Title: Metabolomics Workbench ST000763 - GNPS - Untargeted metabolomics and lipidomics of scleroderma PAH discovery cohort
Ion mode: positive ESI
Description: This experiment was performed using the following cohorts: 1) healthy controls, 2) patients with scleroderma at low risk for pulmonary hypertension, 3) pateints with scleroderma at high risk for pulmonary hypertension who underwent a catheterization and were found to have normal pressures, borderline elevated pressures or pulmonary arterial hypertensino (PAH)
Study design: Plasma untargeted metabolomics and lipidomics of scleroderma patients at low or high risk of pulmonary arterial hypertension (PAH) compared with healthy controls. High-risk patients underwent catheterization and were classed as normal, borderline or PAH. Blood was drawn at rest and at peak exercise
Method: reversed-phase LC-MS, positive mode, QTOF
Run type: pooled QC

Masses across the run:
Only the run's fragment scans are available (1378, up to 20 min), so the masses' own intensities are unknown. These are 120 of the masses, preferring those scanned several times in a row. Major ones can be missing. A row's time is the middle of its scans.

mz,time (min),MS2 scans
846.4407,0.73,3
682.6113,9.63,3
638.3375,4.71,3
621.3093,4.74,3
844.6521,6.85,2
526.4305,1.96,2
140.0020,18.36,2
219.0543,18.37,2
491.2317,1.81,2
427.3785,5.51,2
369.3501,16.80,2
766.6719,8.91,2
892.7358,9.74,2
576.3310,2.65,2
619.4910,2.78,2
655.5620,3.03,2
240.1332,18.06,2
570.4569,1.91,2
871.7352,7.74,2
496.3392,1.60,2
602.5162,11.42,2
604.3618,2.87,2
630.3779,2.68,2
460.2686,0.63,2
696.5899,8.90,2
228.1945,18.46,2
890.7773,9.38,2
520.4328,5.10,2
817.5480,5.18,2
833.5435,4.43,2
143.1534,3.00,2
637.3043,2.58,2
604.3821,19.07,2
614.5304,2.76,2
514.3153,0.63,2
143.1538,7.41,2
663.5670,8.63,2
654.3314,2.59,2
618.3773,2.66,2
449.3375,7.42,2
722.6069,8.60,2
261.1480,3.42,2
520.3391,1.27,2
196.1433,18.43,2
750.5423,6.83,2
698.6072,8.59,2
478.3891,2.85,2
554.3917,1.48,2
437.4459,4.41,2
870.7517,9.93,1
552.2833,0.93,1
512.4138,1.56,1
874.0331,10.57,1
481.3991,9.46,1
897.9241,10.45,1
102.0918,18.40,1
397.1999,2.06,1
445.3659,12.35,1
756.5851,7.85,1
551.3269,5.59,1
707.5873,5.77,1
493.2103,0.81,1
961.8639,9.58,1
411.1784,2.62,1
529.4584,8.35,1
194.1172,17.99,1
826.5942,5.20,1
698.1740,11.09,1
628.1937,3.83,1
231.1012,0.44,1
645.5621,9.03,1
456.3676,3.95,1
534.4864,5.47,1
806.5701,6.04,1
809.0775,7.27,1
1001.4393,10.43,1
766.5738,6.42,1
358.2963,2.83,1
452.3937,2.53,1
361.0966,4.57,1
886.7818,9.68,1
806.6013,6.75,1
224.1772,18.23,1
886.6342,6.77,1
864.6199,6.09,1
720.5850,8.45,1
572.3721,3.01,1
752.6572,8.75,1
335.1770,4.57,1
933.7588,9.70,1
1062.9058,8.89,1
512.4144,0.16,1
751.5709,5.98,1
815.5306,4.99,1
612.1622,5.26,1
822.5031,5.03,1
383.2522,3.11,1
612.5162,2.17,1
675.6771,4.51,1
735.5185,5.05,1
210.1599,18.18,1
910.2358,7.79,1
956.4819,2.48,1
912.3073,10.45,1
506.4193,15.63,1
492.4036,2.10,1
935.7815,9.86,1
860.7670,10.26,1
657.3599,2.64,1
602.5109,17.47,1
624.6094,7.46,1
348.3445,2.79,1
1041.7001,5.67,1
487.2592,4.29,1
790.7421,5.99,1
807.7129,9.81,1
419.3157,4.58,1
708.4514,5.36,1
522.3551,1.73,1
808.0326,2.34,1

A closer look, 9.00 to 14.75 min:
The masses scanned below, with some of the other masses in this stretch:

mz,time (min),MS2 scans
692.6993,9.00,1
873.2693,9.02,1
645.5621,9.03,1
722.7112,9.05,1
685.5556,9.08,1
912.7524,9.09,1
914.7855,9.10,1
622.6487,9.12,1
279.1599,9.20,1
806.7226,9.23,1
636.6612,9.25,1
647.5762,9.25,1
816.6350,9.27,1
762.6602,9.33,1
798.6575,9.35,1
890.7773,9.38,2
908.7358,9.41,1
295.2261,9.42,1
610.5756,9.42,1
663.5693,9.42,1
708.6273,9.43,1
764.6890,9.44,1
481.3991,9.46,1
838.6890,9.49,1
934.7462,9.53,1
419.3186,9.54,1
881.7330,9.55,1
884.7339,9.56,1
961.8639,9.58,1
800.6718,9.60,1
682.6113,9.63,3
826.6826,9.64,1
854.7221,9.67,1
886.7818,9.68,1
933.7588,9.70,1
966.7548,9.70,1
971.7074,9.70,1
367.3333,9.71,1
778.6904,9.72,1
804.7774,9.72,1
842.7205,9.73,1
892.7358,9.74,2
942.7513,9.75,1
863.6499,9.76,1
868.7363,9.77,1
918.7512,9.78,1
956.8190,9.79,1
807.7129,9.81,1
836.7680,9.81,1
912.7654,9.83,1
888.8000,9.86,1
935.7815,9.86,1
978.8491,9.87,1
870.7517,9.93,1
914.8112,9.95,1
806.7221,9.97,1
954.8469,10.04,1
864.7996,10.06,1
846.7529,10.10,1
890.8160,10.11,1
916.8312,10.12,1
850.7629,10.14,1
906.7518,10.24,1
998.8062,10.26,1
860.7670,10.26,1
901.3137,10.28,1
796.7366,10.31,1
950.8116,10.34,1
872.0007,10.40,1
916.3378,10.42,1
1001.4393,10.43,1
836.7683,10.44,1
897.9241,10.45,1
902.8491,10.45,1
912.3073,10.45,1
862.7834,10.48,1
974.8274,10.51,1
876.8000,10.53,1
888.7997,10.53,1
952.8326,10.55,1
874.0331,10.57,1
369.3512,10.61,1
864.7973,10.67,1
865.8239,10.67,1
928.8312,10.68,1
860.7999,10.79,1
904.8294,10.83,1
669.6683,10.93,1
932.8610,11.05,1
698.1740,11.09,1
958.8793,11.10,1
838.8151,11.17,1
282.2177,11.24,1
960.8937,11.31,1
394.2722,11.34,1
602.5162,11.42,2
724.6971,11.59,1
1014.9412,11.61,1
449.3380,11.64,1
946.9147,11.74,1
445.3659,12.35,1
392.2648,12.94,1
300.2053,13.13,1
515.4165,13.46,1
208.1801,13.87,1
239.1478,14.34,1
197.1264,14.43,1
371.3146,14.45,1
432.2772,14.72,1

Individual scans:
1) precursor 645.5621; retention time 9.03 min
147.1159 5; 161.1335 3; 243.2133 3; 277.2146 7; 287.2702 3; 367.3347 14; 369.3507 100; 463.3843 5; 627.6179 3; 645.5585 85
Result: A weak lead: CE 18:4, C45H72O2, [M+H]+.
Annotated peaks:
- 147.1159 C11H15+
- 277.2146 C18H29O2+
- 367.3347 C27H43+
- 369.3507 C27H45+
- 645.5585 precursor

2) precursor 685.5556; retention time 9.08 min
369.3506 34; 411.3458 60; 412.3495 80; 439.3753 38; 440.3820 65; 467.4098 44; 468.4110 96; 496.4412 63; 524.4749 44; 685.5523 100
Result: Ion formula probably C45H74NaO3+. This ion alone may not settle the call.

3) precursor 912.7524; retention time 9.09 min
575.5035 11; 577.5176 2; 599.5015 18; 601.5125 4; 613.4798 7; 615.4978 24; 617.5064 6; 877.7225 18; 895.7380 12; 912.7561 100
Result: Ion formula probably C57H100NO7+.

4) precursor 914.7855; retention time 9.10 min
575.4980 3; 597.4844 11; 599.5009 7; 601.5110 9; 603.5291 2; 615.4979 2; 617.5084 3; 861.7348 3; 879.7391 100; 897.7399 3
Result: Ion formula probably C57H104NO7+.
Annotated peaks:
- 597.4844 C39H65O4+
- 599.5009 C39H67O4+
- 879.7391 C57H99O6+ (loss of H2O + NH3)

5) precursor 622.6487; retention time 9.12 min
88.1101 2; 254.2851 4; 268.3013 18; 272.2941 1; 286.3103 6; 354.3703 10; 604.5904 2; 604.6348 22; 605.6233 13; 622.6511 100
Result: Likely formula C41H83NO2 ([M+H]+, ion C41H84NO2+). Likely class: Fatty Acyls.
Annotated peaks:
- 254.2851 C17H36N+
- 268.3013 C18H38N+
- 272.2941 C17H38NO+
- 286.3103 C18H40NO+
- 605.6233 C41H81O2+ (loss of NH3)
- 622.6511 precursor
Chance of each structure for C41H83NO2 [M+H]+:
- CCCCCCCCCCCCCCCCCCCCCCC(=O)NC(C)C(O)CCCCCCCCCCCCCCC (in silico), p=19%
- none of these, p=81%

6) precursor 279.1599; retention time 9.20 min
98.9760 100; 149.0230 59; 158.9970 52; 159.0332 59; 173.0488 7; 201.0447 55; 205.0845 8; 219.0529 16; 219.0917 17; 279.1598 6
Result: Reads as calcium adduct ion (CaC10H27N2O4+).

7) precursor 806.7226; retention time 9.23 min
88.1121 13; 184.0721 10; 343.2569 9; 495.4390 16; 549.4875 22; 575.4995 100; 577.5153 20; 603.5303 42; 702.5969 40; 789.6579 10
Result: Ion formula probably C50H96NO6+. A better scan would help confirm this.

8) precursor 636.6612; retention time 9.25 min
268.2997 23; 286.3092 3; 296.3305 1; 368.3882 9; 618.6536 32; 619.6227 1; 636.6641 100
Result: [M+H]+ of C42H85NO2; a weak lead is N-[(2S,3R)-3-hydroxyoctadecan-2-yl]tetracosanamide, CCCCCCCCCCCCCCCCCCCCCCCC(=O)NC(C)C(O)CCCCCCCCCCCCCCC or something close to it.
Annotated peaks:
- 268.2997 C18H38N+
- 286.3092 C18H40NO+
- 368.3882 C24H50NO+
- 618.6536 C42H84NO+ (loss of H2O)
- 636.6641 precursor

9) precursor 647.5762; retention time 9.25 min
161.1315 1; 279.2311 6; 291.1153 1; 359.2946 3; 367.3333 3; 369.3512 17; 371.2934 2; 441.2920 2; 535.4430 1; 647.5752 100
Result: A weak lead: CE 18:3, C45H74O2, [M+H]+.
Annotated peaks:
- 161.1315 C12H17+
- 279.2311 C18H31O2+
- 359.2946 C24H39O2+
- 369.3512 C27H45+
- 371.2934 C25H39O2+
- 647.5752 precursor

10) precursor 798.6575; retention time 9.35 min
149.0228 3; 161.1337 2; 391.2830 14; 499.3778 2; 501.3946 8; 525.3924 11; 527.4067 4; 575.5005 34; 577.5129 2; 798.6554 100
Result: Ion formula probably C50H88NO6+.
Annotated peaks:
- 149.0228 C8H5O3+
- 391.2830 C24H39O4+
- 499.3778 C32H51O4+
- 501.3946 C32H53O4+
- 525.3924 C34H53O4+
- 527.4067 C34H55O4+
- 575.5005 C37H67O4+
- 798.6554 precursor

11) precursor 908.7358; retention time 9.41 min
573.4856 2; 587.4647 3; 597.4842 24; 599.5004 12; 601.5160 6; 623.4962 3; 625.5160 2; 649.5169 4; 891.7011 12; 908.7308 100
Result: Likely formula C57H94O7 ([M+NH4]+, ion C57H98NO7+). Likely class: Glycerolipids.
Annotated peaks:
- 573.4856 C37H65O4+
- 587.4647 C37H63O5+
- 597.4842 C39H65O4+
- 599.5004 C39H67O4+
- 601.5160 C39H69O4+
- 625.5160 C41H69O4+
- 649.5169 C43H69O4+
- 908.7308 precursor

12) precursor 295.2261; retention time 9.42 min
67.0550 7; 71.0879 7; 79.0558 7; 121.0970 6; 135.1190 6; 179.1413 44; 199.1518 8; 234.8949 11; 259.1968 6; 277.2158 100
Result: Precursor loses H2O to 277.2158. Fragments with one fitting formula: 67.0550 C5H7+. No formula scored well. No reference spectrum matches.

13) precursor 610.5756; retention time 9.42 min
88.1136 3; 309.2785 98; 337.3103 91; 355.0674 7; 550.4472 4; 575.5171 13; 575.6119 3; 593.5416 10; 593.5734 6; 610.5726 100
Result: Ion formula probably C38H76NO4+.
Annotated peaks:
- 309.2785 C20H37O2+
- 337.3103 C22H41O2+
- 610.5726 precursor

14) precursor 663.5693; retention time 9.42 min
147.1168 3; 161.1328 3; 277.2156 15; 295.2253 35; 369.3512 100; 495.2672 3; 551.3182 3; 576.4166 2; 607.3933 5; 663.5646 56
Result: Ranked ion formulas (unconfirmed): C45H75O3+, score 0.75. If right, neutral C45H74O3, [M+H]+. Under C45H75O3+: peaks explained: 369.3512 C27H45+, 295.2253 C18H31O3+, 277.2156 C18H29O2+. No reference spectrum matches.

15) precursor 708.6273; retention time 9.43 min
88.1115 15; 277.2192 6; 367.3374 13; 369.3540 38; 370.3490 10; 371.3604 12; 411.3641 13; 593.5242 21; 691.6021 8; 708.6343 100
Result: Precursor loses NH3 to 691.6021. Fragments with one fitting formula: 88.1115 C5H14N+. No formula scored well. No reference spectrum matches.

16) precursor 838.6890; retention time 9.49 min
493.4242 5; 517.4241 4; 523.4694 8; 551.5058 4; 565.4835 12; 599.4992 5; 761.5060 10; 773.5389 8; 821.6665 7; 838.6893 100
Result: Ion formula probably C53H92NO6+.
Annotated peaks:
- 493.4242 C31H57O4+
- 517.4241 C33H57O4+
- 523.4694 C33H63O4+
- 565.4835 C35H65O5+
- 821.6665 C53H89O6+ (loss of NH3)
- 838.6893 precursor

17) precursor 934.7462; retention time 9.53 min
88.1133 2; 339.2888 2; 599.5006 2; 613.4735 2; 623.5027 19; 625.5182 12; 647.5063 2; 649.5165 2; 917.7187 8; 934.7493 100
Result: Likely formula C59H96O7 ([M+NH4]+, ion C59H100NO7+). Likely class: Glycerolipids.
Annotated peaks:
- 339.2888 C21H39O3+
- 599.5006 C39H67O4+
- 613.4735 C38H63NO5+•
- 623.5027 C41H67O4+
- 625.5182 C41H69O4+
- 647.5063 C43H67O4+
- 649.5165 C43H69O4+
- 917.7187 C59H97O7+ (loss of NH3)
- 934.7493 precursor

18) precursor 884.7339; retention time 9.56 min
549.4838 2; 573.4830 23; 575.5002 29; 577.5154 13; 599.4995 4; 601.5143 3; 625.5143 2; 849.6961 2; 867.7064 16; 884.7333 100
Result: Precursor loses NH3 to 867.7064. No formula scored well. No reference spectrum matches.

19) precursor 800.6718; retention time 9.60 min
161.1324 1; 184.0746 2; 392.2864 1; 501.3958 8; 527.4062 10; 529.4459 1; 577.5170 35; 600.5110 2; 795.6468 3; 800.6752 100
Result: Ion formula probably C50H90NO6+.
Annotated peaks:
- 184.0746 C12H10NO+
- 501.3958 C32H53O4+
- 527.4062 C34H55O4+
- 577.5170 C37H69O4+
- 800.6752 precursor

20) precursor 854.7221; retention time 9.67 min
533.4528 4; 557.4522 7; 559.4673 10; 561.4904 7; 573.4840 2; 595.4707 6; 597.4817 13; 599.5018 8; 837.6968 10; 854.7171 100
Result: Composition C54H96NO6+; not identified further. A better scan would help confirm this.

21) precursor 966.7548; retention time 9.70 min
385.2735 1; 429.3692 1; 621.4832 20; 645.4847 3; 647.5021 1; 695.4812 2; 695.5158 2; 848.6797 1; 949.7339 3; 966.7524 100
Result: Composition C63H100NO6+; not identified further.

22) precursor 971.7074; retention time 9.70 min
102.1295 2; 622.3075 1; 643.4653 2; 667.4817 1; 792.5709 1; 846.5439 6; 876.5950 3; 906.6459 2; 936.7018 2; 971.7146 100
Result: Composition C63H96NaO6+; not identified further. This ion alone may not settle the call.

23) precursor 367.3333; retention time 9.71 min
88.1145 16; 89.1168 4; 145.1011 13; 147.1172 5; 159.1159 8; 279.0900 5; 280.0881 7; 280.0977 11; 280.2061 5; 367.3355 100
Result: Ion formula probably C27H43+. A better scan would help confirm this.

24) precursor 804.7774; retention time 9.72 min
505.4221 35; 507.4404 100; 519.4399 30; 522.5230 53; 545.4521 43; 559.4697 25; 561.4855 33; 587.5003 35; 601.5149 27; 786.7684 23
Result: Ion formula probably C52H102NO4+.

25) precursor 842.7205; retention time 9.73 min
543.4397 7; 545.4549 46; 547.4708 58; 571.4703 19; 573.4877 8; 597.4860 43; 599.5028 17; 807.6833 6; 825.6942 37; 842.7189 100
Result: Lipid: TG 50:5 (C53H92O6, [M+NH4]+).
Annotated peaks:
- 543.4397 C35H59O4+
- 545.4549 C35H61O4+
- 547.4708 C35H63O4+
- 571.4703 C37H63O4+
- 573.4877 C37H65O4+
- 597.4860 C39H65O4+
- 599.5028 C39H67O4+
- 807.6833 C53H91O5+ (loss of H2O + NH3)
- 825.6942 C53H93O6+ (loss of NH3)
- 842.7189 precursor

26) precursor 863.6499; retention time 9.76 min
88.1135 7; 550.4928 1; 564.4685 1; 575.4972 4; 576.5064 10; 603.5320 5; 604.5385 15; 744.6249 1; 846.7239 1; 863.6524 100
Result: Comes out with scan 25, and the two masses fit one molecule, C53H92O6, as [M+NH4]+ there and [M+K]+ here. The ion is then C53H92KO6+.

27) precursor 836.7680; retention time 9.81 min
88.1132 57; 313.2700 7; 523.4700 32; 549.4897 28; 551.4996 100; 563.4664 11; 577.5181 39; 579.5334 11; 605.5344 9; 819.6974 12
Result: Composition C52H102NO6+; not identified further. A better scan would help confirm this.

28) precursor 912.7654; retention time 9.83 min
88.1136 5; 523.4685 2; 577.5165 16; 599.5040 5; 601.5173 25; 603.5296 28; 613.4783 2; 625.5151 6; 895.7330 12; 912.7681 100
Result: Composition C57H102NO7+; not identified further. Likely class: Glycerolipids.
Annotated peaks:
- 577.5165 C37H69O4+
- 599.5040 C39H67O4+
- 601.5173 C39H69O4+
- 625.5151 C41H69O4+
- 895.7330 C57H99O7+ (loss of NH3)
- 912.7681 precursor

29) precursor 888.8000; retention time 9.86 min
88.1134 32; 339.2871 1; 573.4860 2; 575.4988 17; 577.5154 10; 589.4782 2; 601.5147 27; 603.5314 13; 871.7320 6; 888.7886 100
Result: Ion formula probably C56H106NO6+. A better scan would help confirm this.

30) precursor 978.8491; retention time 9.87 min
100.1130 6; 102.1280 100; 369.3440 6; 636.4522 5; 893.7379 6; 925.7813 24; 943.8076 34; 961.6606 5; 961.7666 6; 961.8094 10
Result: Fragments with one fitting formula: 102.1280 C6H16N+, 100.1130 C6H14N+. No formula scored well. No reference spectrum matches.

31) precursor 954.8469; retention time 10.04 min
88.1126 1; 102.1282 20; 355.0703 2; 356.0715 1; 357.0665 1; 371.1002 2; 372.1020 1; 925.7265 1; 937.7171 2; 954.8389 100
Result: Fragments with one fitting formula: 102.1282 C6H16N+, 88.1126 C5H14N+. No formula scored well. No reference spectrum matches.

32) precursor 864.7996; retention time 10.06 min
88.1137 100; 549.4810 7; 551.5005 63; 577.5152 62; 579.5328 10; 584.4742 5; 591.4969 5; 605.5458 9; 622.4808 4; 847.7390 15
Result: Ion formula probably C54H106NO6+. A better scan would help confirm this.

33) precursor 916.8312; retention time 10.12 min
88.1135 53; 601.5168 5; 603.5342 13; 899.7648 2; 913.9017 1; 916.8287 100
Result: Composition C58H110NO6+; not identified further. A better scan would help confirm this.

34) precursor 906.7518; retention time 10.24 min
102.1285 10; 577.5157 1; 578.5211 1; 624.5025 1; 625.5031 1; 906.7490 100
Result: Ion formula probably C58H100NO6+. A better scan would help confirm this.
Annotated peaks:
- 577.5157 C37H69O4+
- 906.7490 precursor

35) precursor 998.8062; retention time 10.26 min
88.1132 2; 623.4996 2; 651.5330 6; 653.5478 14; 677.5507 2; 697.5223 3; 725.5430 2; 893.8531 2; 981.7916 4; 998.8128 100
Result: Ion formula probably C65H106NO6+.

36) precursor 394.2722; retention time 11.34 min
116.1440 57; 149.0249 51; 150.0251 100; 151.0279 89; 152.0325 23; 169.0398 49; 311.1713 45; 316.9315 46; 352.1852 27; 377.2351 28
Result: Fragments with one fitting formula: 116.1440 C7H18N+. No formula scored well. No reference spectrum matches.

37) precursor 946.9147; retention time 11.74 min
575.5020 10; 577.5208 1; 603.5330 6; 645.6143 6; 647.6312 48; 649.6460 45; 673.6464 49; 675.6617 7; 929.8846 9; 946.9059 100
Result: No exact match. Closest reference: TG 58:2 ([M+NH4]+ 960.8954), shifted by -13.9793 (+H2 -O). Likely C61H116O5, observed as [M+NH4]+. The formula is firmer than the structure.
Annotated peaks:
- 577.5208 C37H69O4+
- 645.6143 C43H81O3+
- 647.6312 C43H83O3+
- 649.6460 C43H85O3+
- 673.6464 C45H85O3+
- 675.6617 C45H87O3+
- 946.9059 precursor

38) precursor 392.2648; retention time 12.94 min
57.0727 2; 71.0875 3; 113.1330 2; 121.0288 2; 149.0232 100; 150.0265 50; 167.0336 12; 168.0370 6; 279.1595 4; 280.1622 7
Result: Ion formula probably C19H38NO7+. The call may need more than this one scan.
Annotated peaks:
- 149.0232 C8H5O3+
- 167.0336 C8H7O4+

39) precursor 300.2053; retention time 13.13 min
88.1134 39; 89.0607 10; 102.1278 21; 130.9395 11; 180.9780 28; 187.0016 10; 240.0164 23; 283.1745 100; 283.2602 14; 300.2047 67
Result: Fragments with one fitting formula: 102.1278 C6H16N+. No formula scored well. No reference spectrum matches.

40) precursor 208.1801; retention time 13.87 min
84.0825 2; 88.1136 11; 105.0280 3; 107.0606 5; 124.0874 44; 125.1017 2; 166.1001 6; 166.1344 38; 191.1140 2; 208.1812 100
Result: Ion formula probably C12H22N3+. This ion alone may not settle the call.
Annotated peaks:
- 107.0606 C6H7N2+
- 124.0874 C6H10N3+ (loss of C6H12)
- 166.1344 C9H16N3+ (loss of C3H6)
- 208.1812 precursor

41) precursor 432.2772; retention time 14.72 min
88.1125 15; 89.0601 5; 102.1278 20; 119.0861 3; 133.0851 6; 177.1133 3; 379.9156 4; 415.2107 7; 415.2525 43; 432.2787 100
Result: Precursor loses NH3 to 415.2525. Ranked ion formulas (unconfirmed): C22H42NO5S+, score 0.71. Under C22H42NO5S+: assigned ions: 415.2525 C22H39O5S+, 119.0861 C9H11+. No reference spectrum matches.

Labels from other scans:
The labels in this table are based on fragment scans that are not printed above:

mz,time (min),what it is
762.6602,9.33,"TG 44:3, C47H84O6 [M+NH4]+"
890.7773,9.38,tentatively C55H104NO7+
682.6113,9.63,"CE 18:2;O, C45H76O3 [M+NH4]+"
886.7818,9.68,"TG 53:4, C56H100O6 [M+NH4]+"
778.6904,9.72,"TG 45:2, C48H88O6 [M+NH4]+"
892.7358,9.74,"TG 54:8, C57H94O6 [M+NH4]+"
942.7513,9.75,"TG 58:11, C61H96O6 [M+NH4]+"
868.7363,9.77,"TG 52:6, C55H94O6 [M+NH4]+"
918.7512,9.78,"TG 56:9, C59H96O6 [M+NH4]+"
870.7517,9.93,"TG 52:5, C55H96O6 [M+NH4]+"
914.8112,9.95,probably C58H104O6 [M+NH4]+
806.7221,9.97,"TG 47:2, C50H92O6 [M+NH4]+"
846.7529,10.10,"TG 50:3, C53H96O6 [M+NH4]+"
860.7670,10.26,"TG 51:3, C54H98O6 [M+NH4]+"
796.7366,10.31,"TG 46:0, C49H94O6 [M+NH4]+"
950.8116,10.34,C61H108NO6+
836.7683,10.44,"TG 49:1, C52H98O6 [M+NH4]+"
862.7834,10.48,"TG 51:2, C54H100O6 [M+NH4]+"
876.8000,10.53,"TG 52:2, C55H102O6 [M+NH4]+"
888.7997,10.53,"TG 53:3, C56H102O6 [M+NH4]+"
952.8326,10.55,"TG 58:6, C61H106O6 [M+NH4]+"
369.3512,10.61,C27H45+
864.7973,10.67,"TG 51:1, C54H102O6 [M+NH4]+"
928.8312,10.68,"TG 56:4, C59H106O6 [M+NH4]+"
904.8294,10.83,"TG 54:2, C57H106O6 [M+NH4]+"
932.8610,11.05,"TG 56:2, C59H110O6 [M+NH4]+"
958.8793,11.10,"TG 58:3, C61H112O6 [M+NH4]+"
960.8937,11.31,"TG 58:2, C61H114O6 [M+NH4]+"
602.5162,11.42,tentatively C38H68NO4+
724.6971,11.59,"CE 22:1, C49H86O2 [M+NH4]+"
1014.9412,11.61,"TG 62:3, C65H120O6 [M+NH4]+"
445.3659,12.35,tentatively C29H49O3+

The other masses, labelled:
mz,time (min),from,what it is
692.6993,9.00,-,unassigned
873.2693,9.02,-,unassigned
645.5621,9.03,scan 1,"tentatively CE 18:4, C45H72O2 [M+H]+"
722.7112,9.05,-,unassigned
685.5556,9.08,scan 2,tentatively C45H74NaO3+
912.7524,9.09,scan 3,perhaps an isotope peak of C57H100NO7+
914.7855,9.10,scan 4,tentatively C57H104NO7+
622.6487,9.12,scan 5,probably C41H83NO2 [M+H]+
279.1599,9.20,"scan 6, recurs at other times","probably a calcium adduct ion (perhaps background, or a peak's tail)"
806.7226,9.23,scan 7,tentatively C50H96NO6+
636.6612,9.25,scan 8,"tentatively N-[(2S,3R)-3-hydroxyoctadecan-2-yl]tetracosanamide or an isomer, C42H85NO2 [M+H]+"
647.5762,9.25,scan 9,"tentatively CE 18:3, C45H74O2 [M+H]+"
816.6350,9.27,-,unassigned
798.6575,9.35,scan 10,tentatively C50H88NO6+
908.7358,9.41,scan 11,probably C57H94O7 [M+NH4]+
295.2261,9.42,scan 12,unassigned
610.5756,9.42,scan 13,tentatively C38H76NO4+
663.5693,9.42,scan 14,unassigned
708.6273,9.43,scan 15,unassigned
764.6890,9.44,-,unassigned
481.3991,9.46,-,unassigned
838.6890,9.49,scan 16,tentatively C53H92NO6+
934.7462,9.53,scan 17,probably C59H96O7 [M+NH4]+
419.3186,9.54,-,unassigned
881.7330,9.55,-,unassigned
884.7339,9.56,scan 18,unassigned
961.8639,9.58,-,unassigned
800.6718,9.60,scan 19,tentatively C50H90NO6+
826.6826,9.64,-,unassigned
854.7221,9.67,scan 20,probably C54H96NO6+
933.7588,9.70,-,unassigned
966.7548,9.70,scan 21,probably C63H100NO6+
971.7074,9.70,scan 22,probably C63H96NaO6+
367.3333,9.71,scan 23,tentatively C27H43+
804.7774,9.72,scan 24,tentatively C52H102NO4+
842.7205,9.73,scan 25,"TG 50:5, C53H92O6 [M+NH4]+"
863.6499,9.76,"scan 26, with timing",probably [M+K]+ of the molecule that gives 842.7205 (TG 50:5)
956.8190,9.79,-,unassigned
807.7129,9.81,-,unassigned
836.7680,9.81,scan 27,probably C52H102NO6+
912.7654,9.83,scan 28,C57H102NO7+
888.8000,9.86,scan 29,tentatively C56H106NO6+
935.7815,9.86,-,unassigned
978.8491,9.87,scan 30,unassigned
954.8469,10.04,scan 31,unassigned
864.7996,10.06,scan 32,tentatively C54H106NO6+
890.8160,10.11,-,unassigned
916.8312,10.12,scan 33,probably C58H110NO6+
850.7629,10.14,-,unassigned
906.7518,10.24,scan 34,tentatively C58H100NO6+
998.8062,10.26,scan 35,perhaps an isotope peak of C65H106NO6+
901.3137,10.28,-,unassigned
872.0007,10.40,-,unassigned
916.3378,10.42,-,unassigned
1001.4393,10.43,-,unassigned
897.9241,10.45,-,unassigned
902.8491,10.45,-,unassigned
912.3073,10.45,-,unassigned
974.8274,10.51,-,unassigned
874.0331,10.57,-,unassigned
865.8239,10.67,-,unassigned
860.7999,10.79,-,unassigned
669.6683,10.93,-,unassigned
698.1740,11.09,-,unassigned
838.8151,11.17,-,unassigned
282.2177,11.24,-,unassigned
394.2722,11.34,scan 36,unassigned
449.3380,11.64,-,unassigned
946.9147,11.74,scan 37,probably C61H116O5 [M+NH4]+
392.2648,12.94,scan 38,tentatively C19H38NO7+
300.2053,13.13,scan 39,unassigned
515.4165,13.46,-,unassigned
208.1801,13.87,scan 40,tentatively C12H22N3+
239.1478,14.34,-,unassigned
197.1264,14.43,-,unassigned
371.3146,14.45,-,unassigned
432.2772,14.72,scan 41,unassigned

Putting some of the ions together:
- At 9.73 min, 2 masses probably come from one molecule, TG 50:5 (C53H92O6): 842.7205 [M+NH4]+ and 863.6499 [M+K]+.